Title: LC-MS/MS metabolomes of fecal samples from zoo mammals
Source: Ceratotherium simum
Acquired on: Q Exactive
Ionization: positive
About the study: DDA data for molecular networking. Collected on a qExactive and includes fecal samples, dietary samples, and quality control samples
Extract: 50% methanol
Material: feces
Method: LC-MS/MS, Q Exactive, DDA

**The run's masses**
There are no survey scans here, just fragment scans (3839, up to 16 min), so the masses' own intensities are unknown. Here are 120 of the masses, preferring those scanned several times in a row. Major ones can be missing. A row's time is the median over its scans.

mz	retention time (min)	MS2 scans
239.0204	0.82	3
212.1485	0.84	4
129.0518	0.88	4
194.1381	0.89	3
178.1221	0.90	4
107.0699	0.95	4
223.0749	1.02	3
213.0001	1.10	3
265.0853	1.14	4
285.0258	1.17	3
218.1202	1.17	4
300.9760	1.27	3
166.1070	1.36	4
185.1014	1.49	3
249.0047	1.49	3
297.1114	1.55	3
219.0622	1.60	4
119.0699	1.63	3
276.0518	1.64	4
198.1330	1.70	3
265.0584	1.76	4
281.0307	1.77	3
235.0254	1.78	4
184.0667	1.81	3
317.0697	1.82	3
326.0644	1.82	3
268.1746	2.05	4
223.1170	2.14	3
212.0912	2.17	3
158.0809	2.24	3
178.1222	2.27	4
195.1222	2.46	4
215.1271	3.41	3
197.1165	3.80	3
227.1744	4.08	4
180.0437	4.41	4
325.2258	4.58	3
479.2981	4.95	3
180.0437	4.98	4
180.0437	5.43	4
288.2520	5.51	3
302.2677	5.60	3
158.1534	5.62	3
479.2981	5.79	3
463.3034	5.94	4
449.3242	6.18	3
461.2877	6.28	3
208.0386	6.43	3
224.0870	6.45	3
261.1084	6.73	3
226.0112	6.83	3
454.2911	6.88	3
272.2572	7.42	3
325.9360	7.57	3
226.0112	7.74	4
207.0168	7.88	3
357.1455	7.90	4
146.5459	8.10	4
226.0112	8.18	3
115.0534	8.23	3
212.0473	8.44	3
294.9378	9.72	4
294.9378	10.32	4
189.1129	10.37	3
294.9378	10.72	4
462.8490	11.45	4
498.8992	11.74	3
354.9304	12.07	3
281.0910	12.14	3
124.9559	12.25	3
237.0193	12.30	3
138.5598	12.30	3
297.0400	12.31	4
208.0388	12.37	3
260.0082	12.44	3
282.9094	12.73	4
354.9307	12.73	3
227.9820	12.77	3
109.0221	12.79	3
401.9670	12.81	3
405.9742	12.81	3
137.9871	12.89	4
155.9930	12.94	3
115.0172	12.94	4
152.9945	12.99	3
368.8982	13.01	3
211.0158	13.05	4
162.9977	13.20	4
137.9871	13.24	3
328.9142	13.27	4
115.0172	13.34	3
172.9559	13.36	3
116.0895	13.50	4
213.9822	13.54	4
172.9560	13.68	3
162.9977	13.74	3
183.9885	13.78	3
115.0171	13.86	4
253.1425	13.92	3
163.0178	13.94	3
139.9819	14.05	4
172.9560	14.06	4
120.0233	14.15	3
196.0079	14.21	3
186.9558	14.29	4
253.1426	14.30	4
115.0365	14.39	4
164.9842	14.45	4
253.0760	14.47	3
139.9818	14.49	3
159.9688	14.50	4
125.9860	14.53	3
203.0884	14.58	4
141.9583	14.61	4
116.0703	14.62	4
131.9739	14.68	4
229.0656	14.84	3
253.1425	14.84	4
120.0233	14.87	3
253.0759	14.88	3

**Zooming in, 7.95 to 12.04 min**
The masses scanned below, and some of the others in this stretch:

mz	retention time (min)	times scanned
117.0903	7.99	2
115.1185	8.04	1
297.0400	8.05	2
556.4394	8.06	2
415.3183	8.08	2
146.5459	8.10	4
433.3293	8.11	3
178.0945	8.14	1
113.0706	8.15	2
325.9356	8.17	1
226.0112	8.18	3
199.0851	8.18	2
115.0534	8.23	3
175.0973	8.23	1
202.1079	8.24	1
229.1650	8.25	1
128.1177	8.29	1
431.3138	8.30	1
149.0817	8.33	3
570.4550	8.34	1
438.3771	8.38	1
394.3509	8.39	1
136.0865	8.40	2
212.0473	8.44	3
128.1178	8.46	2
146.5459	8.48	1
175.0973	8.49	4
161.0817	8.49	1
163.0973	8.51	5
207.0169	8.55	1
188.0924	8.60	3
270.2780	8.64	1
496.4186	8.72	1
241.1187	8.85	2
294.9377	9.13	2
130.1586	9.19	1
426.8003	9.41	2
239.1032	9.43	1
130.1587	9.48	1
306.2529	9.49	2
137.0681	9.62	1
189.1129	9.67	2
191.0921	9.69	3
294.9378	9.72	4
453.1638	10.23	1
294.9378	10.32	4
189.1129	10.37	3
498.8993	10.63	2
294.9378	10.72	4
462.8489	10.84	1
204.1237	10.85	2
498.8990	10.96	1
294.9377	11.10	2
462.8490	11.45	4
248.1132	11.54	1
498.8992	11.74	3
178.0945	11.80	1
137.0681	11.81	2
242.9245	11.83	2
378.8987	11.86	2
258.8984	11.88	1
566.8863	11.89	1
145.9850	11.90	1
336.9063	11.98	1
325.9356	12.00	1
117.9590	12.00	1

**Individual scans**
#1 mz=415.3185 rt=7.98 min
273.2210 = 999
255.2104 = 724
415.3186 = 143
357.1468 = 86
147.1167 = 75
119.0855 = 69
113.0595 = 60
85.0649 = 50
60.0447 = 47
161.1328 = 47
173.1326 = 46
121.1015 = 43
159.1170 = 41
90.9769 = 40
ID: Composition C27H43O3+; not identified further. Confidence 1.00.

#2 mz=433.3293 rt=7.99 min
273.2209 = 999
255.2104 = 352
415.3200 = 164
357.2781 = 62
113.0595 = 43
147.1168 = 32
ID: Composition C27H45O4+; not identified further. Confidence 1.00.

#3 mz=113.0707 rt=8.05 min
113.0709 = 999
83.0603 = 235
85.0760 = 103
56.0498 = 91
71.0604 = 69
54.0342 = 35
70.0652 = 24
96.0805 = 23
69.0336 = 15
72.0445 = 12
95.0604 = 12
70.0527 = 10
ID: Composition C5H9N2O+; not identified further. Confidence 1.00.

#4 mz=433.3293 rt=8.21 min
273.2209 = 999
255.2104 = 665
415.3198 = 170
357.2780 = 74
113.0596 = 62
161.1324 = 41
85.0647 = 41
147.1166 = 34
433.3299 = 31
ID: Composition C27H45O4+; not identified further. Confidence 1.00.

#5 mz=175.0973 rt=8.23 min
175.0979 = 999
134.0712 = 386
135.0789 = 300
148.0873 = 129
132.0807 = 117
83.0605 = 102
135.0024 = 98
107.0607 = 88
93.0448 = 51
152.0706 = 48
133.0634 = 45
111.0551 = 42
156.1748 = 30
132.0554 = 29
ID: Composition C9H11N4+; not identified further. Confidence 1.00.

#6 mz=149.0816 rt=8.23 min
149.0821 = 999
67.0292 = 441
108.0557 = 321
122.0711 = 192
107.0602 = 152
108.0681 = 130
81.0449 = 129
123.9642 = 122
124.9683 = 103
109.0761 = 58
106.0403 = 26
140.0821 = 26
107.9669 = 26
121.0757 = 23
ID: Composition C7H9N4+; not identified further. Confidence 1.00.

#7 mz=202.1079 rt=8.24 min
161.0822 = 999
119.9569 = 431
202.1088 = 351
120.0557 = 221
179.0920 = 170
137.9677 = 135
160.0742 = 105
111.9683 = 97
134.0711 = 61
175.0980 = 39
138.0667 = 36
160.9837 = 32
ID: Composition C10H12N5+; not identified further. Confidence 0.99.

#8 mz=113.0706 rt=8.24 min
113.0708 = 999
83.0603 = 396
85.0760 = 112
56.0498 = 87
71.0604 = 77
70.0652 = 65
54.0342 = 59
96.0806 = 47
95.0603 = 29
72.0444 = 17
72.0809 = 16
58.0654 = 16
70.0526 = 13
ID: Composition C5H9N2O+; not identified further. Confidence 1.00.

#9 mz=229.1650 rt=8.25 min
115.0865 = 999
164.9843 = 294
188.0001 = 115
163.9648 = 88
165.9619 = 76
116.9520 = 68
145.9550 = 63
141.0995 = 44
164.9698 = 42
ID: Composition C10H21N4O2+; not identified further. Confidence 0.99.

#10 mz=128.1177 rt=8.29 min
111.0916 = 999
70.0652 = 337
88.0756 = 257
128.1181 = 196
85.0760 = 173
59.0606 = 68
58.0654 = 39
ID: Composition C6H14N3+; not identified further. Confidence 1.00.
Possible structures for C6H13N3 [M+H]+ (probability):
- 2-(2-methyl-4,5-dihydroimidazol-1-yl)ethanamine, CC1=NCCN1CCN 10%
- something else 90%

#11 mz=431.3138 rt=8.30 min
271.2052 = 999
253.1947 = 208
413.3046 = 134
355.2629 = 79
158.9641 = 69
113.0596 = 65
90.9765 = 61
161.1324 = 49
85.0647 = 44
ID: Composition C27H43O4+; not identified further. Confidence 1.00.

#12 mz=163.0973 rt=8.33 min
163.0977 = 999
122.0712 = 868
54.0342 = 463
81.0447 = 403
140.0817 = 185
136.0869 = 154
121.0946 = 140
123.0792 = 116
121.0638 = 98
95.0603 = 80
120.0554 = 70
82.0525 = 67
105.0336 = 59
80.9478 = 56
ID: Composition C8H11N4+; not identified further. Confidence 1.00.

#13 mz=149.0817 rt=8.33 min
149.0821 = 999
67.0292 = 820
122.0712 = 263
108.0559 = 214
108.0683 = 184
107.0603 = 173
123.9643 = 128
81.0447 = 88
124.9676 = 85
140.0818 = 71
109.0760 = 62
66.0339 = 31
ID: Composition C7H9N4+; not identified further. Confidence 1.00.

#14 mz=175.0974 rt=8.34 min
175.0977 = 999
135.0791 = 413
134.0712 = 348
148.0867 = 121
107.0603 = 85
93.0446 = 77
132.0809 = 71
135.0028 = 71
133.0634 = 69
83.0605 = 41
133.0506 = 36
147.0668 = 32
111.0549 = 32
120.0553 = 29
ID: Composition C9H11N4+; not identified further. Confidence 1.00.

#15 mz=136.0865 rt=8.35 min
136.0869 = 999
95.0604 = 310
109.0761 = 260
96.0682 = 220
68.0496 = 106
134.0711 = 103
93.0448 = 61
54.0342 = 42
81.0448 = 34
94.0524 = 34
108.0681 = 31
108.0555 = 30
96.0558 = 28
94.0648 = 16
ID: Composition C7H10N3+; not identified further. Confidence 1.00.

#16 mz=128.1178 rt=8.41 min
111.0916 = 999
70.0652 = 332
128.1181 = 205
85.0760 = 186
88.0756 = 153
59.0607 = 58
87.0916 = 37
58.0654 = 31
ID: Composition C6H14N3+; not identified further. Confidence 1.00.
Possible structures for C6H13N3 [M+H]+ (probability):
- 2-(2-methyl-4,5-dihydroimidazol-1-yl)ethanamine, CC1=NCCN1CCN 23%
- (2-methyl-1,4,5,6-tetrahydropyrimidin-6-yl)methanamine, CC1=NCCC(CN)N1 12%
- something else 65%

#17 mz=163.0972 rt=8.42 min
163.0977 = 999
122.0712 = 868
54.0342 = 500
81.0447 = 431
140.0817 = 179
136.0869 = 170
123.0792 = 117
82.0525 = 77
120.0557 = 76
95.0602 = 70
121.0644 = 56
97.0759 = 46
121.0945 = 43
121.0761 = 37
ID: Composition C8H11N4+; not identified further. Confidence 1.00.

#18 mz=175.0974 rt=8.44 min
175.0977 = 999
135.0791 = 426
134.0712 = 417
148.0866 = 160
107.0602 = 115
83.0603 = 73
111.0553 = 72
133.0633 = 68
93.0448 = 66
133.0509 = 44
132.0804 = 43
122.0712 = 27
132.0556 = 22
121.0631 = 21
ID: Composition C9H11N4+; not identified further. Confidence 1.00.

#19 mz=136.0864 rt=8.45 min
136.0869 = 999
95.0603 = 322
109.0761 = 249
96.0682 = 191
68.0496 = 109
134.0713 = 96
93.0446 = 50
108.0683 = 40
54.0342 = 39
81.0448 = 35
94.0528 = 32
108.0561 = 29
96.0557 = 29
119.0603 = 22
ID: Composition C7H10N3+; not identified further. Confidence 1.00.

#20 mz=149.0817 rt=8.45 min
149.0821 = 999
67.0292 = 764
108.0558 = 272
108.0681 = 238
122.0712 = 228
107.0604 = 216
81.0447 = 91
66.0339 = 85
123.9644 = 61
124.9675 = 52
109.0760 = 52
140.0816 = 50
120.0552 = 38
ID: Composition C7H9N4+; not identified further. Confidence 1.00.

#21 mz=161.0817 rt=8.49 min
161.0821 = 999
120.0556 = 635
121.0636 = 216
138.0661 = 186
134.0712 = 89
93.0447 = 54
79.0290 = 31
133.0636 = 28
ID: Composition C8H9N4+; not identified further. Confidence 1.00.

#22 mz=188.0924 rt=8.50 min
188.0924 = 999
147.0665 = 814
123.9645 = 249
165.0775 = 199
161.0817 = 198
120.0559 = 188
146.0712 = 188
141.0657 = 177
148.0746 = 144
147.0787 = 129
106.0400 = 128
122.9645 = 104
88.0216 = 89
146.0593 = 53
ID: Composition C9H10N5+; not identified further. Confidence 0.99.

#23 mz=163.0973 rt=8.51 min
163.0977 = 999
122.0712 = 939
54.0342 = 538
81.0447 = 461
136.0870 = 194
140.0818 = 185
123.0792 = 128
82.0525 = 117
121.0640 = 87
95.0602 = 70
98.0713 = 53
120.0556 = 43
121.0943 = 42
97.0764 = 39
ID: Composition C8H11N4+; not identified further. Confidence 1.00.

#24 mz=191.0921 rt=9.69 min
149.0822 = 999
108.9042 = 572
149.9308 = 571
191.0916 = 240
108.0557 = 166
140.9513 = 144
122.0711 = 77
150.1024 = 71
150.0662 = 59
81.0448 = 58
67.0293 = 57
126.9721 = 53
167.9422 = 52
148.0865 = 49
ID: Precursor loses C2H2O to 149.0822. Composition C9H11N4O+; not identified further.

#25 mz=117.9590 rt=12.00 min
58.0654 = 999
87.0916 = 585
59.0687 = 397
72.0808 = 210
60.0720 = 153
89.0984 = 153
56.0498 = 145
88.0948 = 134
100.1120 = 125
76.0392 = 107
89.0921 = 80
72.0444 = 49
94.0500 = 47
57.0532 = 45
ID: No formula scored well. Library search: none.

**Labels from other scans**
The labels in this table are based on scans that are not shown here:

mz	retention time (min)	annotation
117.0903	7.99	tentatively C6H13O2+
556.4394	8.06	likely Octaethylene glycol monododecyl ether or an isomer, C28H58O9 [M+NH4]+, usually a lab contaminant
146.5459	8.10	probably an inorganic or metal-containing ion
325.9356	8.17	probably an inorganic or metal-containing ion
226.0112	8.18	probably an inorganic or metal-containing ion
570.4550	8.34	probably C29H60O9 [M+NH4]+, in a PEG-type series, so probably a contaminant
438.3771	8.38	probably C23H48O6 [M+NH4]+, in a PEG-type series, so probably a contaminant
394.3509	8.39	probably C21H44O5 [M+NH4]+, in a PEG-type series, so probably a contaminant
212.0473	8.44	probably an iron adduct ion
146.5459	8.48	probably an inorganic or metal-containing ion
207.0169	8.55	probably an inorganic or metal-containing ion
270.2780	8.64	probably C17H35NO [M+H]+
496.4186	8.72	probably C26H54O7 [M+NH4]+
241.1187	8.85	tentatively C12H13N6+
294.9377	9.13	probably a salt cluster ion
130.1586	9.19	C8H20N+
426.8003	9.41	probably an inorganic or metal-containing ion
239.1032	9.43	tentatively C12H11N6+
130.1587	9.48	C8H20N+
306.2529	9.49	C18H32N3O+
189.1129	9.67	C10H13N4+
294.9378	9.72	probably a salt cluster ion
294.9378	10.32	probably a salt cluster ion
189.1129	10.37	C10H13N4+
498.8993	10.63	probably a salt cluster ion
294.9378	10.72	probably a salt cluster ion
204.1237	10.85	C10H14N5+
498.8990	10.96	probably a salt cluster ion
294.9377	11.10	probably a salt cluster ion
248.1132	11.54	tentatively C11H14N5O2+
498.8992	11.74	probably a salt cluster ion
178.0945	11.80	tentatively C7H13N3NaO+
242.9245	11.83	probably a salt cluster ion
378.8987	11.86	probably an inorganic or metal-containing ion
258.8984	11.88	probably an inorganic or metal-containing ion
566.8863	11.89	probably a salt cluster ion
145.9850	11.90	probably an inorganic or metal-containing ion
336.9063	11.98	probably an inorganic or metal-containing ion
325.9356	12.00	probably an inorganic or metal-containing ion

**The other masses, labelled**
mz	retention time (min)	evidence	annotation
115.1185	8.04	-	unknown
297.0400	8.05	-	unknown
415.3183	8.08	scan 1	C27H43O3+
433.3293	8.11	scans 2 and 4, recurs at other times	C27H45O4+ (perhaps background, or a peak's tail)
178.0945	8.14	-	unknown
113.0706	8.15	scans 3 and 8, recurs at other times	C5H9N2O+ (perhaps background, or a peak's tail)
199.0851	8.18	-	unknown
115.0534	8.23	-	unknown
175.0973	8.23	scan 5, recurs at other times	C9H11N4+ (perhaps background, or a peak's tail)
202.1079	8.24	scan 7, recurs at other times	C10H12N5+ (perhaps background, or a peak's tail)
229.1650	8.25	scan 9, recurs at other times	C10H21N4O2+ (perhaps background, or a peak's tail)
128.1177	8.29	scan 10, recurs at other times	C6H14N3+ (perhaps background, or a peak's tail)
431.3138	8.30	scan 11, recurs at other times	C27H43O4+ (perhaps background, or a peak's tail)
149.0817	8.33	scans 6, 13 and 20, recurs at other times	C7H9N4+ (perhaps background, or a peak's tail)
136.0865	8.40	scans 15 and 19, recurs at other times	C7H10N3+ (perhaps background, or a peak's tail)
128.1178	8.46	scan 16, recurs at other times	C6H14N3+ (perhaps background, or a peak's tail)
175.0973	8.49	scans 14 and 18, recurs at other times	C9H11N4+ (perhaps background, or a peak's tail)
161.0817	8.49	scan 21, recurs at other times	C8H9N4+ (perhaps background, or a peak's tail)
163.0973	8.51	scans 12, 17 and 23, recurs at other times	C8H11N4+ (perhaps background, or a peak's tail)
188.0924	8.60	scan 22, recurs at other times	C9H10N5+ (perhaps background, or a peak's tail)
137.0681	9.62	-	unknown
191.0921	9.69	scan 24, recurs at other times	probably C9H11N4O+ (perhaps background, or a peak's tail)
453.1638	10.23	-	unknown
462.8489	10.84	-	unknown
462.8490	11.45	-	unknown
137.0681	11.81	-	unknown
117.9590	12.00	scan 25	unknown